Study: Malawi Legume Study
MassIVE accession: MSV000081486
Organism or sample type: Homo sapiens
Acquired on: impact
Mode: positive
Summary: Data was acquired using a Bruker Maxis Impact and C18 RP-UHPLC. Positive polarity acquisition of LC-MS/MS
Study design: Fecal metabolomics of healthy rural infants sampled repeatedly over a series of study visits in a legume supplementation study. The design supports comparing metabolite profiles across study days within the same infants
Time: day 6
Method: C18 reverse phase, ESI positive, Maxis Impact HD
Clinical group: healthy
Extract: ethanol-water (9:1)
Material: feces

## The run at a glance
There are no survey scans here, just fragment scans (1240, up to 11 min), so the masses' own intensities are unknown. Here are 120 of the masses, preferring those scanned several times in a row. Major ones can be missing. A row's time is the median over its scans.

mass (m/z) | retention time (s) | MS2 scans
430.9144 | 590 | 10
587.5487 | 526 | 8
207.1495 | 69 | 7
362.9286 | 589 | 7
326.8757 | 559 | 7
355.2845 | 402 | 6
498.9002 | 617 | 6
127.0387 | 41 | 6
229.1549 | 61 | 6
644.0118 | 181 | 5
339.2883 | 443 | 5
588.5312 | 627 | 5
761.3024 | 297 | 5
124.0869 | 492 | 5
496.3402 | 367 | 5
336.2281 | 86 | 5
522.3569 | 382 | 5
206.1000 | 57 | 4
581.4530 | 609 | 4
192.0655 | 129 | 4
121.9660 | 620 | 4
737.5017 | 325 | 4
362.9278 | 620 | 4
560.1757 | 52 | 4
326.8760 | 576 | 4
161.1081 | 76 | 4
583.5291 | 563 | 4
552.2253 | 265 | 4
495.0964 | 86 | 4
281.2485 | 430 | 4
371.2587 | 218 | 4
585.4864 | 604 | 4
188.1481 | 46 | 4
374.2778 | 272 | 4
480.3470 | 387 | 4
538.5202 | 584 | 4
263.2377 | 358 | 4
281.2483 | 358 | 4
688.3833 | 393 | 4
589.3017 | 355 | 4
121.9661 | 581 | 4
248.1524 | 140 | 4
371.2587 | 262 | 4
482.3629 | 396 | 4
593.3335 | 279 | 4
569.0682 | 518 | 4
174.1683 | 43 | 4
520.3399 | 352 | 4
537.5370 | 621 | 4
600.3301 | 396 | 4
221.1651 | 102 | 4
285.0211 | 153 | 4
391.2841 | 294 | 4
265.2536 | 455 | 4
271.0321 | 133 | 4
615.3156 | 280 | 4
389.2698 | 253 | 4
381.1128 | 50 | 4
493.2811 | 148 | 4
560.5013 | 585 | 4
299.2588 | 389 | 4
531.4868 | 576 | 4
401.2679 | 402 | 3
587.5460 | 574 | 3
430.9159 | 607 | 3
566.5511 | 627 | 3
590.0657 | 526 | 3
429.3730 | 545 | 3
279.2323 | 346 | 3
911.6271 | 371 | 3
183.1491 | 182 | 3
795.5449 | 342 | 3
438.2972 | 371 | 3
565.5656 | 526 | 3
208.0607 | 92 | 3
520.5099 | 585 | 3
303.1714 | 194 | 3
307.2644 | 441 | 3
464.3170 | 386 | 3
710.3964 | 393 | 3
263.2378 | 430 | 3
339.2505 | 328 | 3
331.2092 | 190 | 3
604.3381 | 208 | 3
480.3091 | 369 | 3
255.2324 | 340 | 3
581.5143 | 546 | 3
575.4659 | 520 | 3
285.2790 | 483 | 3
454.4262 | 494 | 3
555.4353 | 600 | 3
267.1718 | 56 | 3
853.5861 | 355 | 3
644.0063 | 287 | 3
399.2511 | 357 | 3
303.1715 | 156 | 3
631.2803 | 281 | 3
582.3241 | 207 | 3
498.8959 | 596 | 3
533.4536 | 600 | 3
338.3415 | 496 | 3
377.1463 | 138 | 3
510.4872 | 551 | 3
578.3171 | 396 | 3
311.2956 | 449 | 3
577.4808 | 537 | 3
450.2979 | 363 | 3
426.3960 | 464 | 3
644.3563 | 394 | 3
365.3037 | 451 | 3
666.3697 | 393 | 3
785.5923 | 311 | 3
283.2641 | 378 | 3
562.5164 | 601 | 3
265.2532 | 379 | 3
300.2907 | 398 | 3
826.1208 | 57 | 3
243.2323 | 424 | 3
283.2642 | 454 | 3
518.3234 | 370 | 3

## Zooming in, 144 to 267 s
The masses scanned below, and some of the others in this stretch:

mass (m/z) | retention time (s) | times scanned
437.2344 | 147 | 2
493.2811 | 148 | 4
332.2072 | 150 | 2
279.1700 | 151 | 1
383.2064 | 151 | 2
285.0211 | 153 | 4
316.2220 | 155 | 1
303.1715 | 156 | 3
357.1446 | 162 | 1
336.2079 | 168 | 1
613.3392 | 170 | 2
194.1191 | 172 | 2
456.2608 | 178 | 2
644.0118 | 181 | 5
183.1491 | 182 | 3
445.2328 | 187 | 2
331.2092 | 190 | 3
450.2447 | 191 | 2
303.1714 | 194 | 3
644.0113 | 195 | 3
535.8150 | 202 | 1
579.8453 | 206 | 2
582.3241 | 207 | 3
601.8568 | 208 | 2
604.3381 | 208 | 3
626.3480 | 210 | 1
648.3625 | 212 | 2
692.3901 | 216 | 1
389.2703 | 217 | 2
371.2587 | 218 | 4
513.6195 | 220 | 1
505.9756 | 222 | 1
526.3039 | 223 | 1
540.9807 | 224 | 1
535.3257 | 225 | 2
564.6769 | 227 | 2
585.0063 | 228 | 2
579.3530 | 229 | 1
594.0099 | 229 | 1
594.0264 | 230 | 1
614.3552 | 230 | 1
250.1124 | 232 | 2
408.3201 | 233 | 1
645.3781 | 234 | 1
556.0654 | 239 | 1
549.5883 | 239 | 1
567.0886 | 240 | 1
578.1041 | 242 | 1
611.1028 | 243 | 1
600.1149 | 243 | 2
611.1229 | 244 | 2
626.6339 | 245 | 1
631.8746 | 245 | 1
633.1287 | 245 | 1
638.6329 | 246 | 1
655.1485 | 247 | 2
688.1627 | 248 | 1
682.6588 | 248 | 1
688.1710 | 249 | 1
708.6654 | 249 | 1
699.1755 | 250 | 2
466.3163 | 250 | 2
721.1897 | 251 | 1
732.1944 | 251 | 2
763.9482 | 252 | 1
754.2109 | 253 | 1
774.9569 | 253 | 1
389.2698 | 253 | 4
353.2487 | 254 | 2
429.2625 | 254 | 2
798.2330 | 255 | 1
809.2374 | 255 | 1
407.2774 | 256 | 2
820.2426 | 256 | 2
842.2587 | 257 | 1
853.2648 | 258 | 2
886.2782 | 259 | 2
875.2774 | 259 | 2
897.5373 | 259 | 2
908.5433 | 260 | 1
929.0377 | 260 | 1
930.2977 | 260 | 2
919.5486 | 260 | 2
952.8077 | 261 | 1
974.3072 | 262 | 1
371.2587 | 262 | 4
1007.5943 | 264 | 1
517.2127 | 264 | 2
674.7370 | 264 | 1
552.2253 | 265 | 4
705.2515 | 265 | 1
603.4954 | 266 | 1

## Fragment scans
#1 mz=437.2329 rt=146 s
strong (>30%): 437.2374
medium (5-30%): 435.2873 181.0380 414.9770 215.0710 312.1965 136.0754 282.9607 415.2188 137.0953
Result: Best ion formula, uncertain: C18H38NaO10+. This ion alone may not settle the call.

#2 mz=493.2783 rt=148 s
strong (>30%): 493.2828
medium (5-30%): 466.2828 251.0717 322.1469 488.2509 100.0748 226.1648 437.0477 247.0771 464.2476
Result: Best ion formula, uncertain: C28H37N4O4+. This scan alone may not settle the call.

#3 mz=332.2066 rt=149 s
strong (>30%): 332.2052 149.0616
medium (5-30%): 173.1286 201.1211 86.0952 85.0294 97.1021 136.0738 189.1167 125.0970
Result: Composition C16H30NO6+; not identified further. This scan alone may not settle the call.

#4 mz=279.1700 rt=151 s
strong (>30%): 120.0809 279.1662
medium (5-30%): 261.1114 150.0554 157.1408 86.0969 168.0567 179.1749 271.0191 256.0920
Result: C15H23N2O3+; most likely C15H22N2O3 as [M+H]+. No structure assigned. Confidence 0.82.
Annotated peaks:
- 86.0969 C5H12N+ (loss of C10H11NO3)
- 120.0809 C8H10N+ (loss of C7H13NO3)
- 150.0554 C8H8NO2+ (loss of C7H15NO)

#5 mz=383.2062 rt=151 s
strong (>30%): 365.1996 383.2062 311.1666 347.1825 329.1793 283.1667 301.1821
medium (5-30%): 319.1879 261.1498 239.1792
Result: C20H31O7+; most likely C20H30O7 as [M+H]+. No structure assigned. Confidence 0.96.
Annotated peaks:
- 239.1792 C18H23+
- 261.1498 C16H21O3+ (loss of C4H10O4)
- 301.1821 C19H25O3+
- 311.1666 C20H23O3+
- 365.1996 C20H29O6+ (loss of H2O)
- 383.2062 C20H31O7+ precursor

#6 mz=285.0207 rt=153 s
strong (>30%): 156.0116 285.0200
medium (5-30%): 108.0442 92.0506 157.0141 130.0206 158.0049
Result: Likely Sulfachloropyridazine, Nc1ccc(S(=O)(=O)Nc2ccc(Cl)nn2)cc1 (C10H9ClN4O2S, [M+H]+). Confidence 0.87.
Ranked candidates for C10H9ClN4O2S [M+H]+:
- 87% Sulfachloropyridazine, Nc1ccc(S(=O)(=O)Nc2ccc(Cl)nn2)cc1
- 4% Sulfaclozine, Nc1ccc(S(=O)(=O)Nc2cncc(Cl)n2)cc1
- 9% not listed
Annotated peaks:
- 92.0506 C6H6N+ from *c1ccc(N)cc1
- 108.0442 C6H6NO+ (loss of C4H4ClN3OS)
- 156.0116 C6H6NO2S+ from *S(=O)(=O)c1ccc(N)cc1
- 285.0200 C10H10ClN4O2S+ precursor

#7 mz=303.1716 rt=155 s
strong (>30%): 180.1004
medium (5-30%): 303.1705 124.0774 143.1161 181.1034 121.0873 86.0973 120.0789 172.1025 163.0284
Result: Best ion formula, uncertain: C17H23N2O3+.

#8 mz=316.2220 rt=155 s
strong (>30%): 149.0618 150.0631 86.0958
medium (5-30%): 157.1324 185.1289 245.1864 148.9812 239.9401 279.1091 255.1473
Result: Composition C15H30N3O4+; not identified further. This scan alone may not settle the call.

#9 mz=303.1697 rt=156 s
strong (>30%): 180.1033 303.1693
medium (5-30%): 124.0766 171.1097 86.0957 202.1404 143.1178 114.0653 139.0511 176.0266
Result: C17H23N2O3+; most likely C17H22N2O3 as [M+H]+. No structure assigned. This scan alone may not settle the call. Confidence 0.81.
Annotated peaks:
- 86.0957 C5H12N+
- 124.0766 C7H10NO+ (loss of C10H13NO2)
- 139.0511 C6H7N2O2+ (loss of C11H16O)
- 143.1178 C7H15N2O+ (loss of C10H8O2)
- 180.1033 C10H14NO2+ (loss of C7H9NO)
- 303.1693 C17H23N2O3+ precursor

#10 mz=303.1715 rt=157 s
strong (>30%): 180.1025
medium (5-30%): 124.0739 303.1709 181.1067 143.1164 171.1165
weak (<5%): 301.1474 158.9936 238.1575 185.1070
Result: Best ion formula, uncertain: C17H23N2O3+. Confidence 0.55.
Annotated peaks:
- 171.1165 C13H15+ (loss of C4H8N2O3)
- 180.1025 C10H14NO2+ (loss of C7H9NO)
- 185.1070 C12H13N2+ (loss of C5H10O3)
- 303.1709 C17H23N2O3+ precursor

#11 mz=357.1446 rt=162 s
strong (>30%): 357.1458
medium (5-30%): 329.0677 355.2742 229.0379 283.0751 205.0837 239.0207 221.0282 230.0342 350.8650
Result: Best ion formula, uncertain: C19H21N2O5+. This scan alone may not settle the call.

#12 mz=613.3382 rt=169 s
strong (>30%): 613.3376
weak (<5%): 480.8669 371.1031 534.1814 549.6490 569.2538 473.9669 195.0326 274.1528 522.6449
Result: Composition C26H54NaO14+; not identified further. This ion alone may not settle the call.

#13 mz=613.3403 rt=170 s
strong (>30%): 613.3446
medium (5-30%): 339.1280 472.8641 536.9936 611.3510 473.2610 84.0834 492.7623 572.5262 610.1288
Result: Best ion formula, uncertain: C26H54NaO14+. This ion alone may not settle the call.

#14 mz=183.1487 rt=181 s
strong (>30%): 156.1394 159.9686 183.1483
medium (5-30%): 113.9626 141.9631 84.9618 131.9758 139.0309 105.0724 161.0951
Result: C10H19N2O+; most likely C10H18N2O as [M+H]+. No structure assigned. Confidence 0.89.
Annotated peaks:
- 156.1394 C9H18NO+ (loss of HCN)
- 183.1483 C10H19N2O+ precursor

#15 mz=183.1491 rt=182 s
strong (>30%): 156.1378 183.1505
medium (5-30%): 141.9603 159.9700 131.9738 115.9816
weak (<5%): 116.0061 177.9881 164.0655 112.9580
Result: C10H19N2O+; most likely C10H18N2O as [M+H]+. No structure assigned. This scan alone may not settle the call. Confidence 0.86.
Annotated peaks:
- 156.1378 C9H18NO+ (loss of HCN)
- 183.1505 C10H19N2O+ precursor

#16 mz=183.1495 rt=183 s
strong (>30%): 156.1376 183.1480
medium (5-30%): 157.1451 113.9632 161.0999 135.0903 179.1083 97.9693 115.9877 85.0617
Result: Mass differences fit HCN to 156.1376.

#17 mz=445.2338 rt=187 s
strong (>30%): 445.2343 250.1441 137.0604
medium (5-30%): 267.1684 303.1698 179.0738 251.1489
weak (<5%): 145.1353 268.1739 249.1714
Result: C24H33N2O6+; most likely C24H32N2O6 as [M+H]+. No structure assigned. Confidence 0.74.
Ranked candidates for C24H32N2O6 [M+H]+:
- 39% JBIR-94, COc1cc(CCC(=O)NCCCCNC(=O)CCc2ccc(O)c(OC)c2)ccc1O
- 61% not listed
Annotated peaks:
- 137.0604 C8H9O2+
- 145.1353 C7H17N2O+
- 249.1714 C12H25O5+ (loss of C12H8N2O)
- 250.1441 C14H20NO3+ (loss of C10H13NO3)
- 303.1698 C17H23N2O3+ (loss of C7H10O3)
- 445.2343 C24H33N2O6+ precursor

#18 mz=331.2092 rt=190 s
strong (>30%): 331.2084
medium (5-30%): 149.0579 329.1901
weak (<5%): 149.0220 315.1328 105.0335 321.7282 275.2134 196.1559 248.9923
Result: Not annotated.

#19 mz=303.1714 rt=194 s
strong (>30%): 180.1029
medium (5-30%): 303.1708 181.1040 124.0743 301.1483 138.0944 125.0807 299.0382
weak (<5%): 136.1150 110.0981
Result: Best ion formula, uncertain: C17H23N2O3+. Confidence 0.58.
Annotated peaks:
- 110.0981 C7H12N+ (loss of C10H11NO3)
- 180.1029 C10H14NO2+ (loss of C7H9NO)
- 303.1708 C17H23N2O3+ precursor

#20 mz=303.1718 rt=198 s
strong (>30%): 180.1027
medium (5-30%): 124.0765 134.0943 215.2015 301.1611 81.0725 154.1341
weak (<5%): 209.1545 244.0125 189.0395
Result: Best ion formula, uncertain: C17H23N2O3+. Confidence 0.54.
Annotated peaks:
- 124.0765 C7H10NO+ (loss of C10H13NO2)
- 180.1027 C10H14NO2+ (loss of C7H9NO)
- 209.1545 C13H21O2+ (loss of C4H2N2O)

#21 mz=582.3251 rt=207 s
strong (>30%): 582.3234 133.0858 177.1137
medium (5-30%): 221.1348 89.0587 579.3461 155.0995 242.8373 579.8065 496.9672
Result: Low-mass fragments fit 89.0587 C4H9O2+.

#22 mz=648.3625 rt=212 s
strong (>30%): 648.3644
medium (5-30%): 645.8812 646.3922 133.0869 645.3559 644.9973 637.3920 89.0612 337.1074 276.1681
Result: Low-mass fragments fit 89.0612 C4H9O2+.

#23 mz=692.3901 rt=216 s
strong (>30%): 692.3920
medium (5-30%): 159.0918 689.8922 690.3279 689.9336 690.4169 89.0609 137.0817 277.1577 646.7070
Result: Low-mass fragments fit 159.0918 C10H11N2+, 89.0609 C4H9O2+.

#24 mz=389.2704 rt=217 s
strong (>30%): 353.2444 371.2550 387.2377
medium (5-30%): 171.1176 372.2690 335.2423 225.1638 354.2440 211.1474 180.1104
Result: Composition C24H37O4+; not identified further.

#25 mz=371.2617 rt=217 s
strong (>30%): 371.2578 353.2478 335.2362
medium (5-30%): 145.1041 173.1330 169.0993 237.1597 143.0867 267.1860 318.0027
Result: Composition C24H35O3+; not identified further. This scan alone may not settle the call.

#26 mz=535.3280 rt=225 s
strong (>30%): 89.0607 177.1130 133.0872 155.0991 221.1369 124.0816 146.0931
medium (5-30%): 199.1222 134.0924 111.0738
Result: Low-mass fragments fit 89.0607 C4H9O2+.

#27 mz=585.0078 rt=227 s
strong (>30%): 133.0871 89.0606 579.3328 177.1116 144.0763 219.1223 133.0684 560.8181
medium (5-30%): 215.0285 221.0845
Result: Low-mass fragments fit 144.0763 C5H10N3O2+, 133.0871 C6H13O3+, 89.0606 C4H9O2+.

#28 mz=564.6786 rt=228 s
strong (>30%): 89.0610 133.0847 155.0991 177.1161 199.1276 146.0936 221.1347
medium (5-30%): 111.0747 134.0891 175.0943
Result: Low-mass fragments fit 89.0610 C4H9O2+.

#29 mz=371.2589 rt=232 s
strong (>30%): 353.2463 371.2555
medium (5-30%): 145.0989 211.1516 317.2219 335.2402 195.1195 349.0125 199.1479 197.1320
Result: Mass differences fit 2 H2O to 335.2402. Formula candidates: C24H35O3+, score 0.86. Under C24H35O3+: peaks explained: 353.2463 C24H33O2+, 335.2402 C24H31O+, 199.1479 C15H19+, 197.1320 C15H17+.

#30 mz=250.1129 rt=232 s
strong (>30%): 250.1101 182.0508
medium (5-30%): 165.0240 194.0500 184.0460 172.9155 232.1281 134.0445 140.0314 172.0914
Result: Mass differences fit C4H8 to 194.0500, C5H8 to 182.0508.

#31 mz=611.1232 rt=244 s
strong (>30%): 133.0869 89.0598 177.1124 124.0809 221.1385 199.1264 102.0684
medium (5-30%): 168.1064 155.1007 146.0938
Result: Low-mass fragments fit 89.0598 C4H9O2+.

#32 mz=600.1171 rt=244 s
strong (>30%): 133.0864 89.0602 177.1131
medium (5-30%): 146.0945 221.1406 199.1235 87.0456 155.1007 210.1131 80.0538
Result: Low-mass fragments fit 89.0602 C4H9O2+, 87.0456 C4H7O2+.

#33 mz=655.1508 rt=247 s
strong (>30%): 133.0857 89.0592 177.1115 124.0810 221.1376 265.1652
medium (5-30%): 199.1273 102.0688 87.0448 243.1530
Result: Low-mass fragments fit 89.0592 C4H9O2+, 87.0448 C4H7O2+.

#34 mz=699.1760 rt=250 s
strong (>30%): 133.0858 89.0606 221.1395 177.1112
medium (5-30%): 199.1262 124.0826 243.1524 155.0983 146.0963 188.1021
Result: Low-mass fragments fit 89.0606 C4H9O2+.

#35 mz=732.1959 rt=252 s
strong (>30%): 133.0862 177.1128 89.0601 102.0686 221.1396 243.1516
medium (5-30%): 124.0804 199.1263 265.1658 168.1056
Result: Best ion formula, uncertain: C37H34NO15+. This scan alone may not settle the call. Confidence 0.74.
Annotated peaks:
- 89.0601 C4H9O2+
- 133.0862 C6H13O3+
- 177.1128 C8H17O4+

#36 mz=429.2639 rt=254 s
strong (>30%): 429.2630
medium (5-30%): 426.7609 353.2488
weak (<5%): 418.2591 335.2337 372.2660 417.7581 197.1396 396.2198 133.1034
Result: Best ion formula, uncertain: C24H38NaO5+. This scan alone may not settle the call.

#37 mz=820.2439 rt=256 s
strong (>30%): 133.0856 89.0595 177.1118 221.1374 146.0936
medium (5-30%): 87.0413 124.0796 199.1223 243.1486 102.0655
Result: Low-mass fragments fit 102.0655 C3H8N3O+, 89.0595 C4H9O2+.

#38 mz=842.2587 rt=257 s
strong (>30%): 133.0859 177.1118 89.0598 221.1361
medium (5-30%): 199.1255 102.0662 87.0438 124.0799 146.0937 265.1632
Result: Low-mass fragments fit 89.0598 C4H9O2+, 87.0438 C4H7O2+.

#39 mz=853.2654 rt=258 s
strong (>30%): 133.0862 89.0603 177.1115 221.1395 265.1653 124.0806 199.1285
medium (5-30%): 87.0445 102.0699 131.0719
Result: Low-mass fragments fit 89.0603 C4H9O2+, 87.0445 C4H7O2+.

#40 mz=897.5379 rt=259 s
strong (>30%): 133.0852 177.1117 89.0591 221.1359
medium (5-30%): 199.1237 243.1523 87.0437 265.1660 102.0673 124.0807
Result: Low-mass fragments fit 89.0591 C4H9O2+, 87.0437 C4H7O2+.

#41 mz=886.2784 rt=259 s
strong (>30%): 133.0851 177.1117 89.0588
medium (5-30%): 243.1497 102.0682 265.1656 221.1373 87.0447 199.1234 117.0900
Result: Low-mass fragments fit 89.0588 C4H9O2+, 87.0447 C4H7O2+.

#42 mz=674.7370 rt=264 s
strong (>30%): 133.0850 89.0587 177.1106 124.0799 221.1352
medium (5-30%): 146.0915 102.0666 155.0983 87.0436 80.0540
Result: Low-mass fragments fit 89.0587 C4H9O2+, 87.0436 C4H7O2+.

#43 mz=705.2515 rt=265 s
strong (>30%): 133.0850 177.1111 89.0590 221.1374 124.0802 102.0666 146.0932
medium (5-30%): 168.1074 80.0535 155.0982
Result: Low-mass fragments fit 89.0590 C4H9O2+.

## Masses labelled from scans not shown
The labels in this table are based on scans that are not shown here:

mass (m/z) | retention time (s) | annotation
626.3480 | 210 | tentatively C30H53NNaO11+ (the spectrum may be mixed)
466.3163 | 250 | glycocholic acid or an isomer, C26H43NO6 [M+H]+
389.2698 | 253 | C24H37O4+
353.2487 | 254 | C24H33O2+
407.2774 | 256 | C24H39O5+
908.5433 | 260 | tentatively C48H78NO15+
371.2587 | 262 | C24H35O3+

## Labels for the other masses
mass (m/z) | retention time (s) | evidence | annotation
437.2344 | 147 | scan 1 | tentatively C18H38NaO10+
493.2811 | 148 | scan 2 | tentatively C28H37N4O4+
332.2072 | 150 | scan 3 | probably C16H30NO6+
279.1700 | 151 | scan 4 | probably C15H22N2O3 [M+H]+
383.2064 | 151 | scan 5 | probably C20H30O7 [M+H]+
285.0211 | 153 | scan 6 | likely Sulfachloropyridazine, C10H9ClN4O2S [M+H]+, often an added standard
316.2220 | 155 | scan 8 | probably C15H30N3O4+
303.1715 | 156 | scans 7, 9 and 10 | probably C17H22N2O3 [M+H]+
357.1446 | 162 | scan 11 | tentatively C19H21N2O5+
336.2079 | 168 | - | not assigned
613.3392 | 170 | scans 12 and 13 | probably C26H54NaO14+
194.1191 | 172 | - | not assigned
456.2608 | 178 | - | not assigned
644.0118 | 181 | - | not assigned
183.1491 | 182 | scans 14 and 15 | probably C10H18N2O [M+H]+
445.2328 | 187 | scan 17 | probably C24H32N2O6 [M+H]+
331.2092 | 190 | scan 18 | not assigned
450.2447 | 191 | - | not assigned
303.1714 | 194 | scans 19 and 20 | tentatively C17H23N2O3+
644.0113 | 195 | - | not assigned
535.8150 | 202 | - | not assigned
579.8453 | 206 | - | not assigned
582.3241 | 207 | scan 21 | not assigned
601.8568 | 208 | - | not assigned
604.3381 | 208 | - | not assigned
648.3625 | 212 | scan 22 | not assigned
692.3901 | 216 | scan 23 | not assigned
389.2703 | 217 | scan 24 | probably C24H37O4+
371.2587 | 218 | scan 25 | probably C24H35O3+
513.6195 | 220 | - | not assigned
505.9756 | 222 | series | probably an ethoxylated polymer, in a series 44.026 Da apart in neutral mass
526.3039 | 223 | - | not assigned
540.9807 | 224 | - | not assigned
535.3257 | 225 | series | probably an ethoxylated polymer, in a series 44.026 Da apart in neutral mass
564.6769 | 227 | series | probably an ethoxylated polymer, in a series 44.026 Da apart in neutral mass
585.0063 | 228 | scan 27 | not assigned
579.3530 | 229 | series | probably an ethoxylated polymer, in a series 44.026 Da apart in neutral mass
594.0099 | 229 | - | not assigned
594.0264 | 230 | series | probably an ethoxylated polymer, in a series 44.026 Da apart in neutral mass
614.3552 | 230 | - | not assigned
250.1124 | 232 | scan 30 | not assigned
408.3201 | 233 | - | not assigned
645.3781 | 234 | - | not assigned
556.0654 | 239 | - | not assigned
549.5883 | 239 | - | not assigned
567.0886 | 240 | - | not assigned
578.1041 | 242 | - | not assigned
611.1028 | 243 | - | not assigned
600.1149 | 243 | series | probably an ethoxylated polymer, in a series 44.026 Da apart in neutral mass
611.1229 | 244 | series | probably an ethoxylated polymer, in a series 44.026 Da apart in neutral mass
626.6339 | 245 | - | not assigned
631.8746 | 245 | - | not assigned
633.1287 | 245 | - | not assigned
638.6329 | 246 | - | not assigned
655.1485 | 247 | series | probably an ethoxylated polymer, in a series 44.026 Da apart in neutral mass
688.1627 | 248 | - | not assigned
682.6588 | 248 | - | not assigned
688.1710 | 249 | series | probably an ethoxylated polymer, in a series 44.026 Da apart in neutral mass
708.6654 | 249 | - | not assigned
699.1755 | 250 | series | probably an ethoxylated polymer, in a series 44.026 Da apart in neutral mass
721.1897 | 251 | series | probably an ethoxylated polymer, in a series 44.026 Da apart in neutral mass
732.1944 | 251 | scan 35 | tentatively C37H34NO15+, in a PEG-type series, so probably a contaminant
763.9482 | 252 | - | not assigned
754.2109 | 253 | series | probably an ethoxylated polymer, in a series 44.026 Da apart in neutral mass
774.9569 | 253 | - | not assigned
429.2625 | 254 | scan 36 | tentatively C24H38NaO5+
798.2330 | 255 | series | probably an ethoxylated polymer, in a series 44.026 Da apart in neutral mass
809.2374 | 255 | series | probably an ethoxylated polymer, in a series 44.026 Da apart in neutral mass
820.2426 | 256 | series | probably an ethoxylated polymer, in a series 44.026 Da apart in neutral mass
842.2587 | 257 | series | probably an ethoxylated polymer, in a series 44.026 Da apart in neutral mass
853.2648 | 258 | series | probably an ethoxylated polymer, in a series 44.026 Da apart in neutral mass
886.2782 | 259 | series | probably an ethoxylated polymer, in a series 44.026 Da apart in neutral mass
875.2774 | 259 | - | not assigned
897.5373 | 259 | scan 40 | not assigned
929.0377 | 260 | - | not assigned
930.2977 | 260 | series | probably an ethoxylated polymer, in a series 44.026 Da apart in neutral mass
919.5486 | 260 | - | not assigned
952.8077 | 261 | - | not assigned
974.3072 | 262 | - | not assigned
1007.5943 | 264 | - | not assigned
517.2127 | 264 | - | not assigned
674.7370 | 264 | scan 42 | not assigned
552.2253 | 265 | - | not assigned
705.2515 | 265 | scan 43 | not assigned
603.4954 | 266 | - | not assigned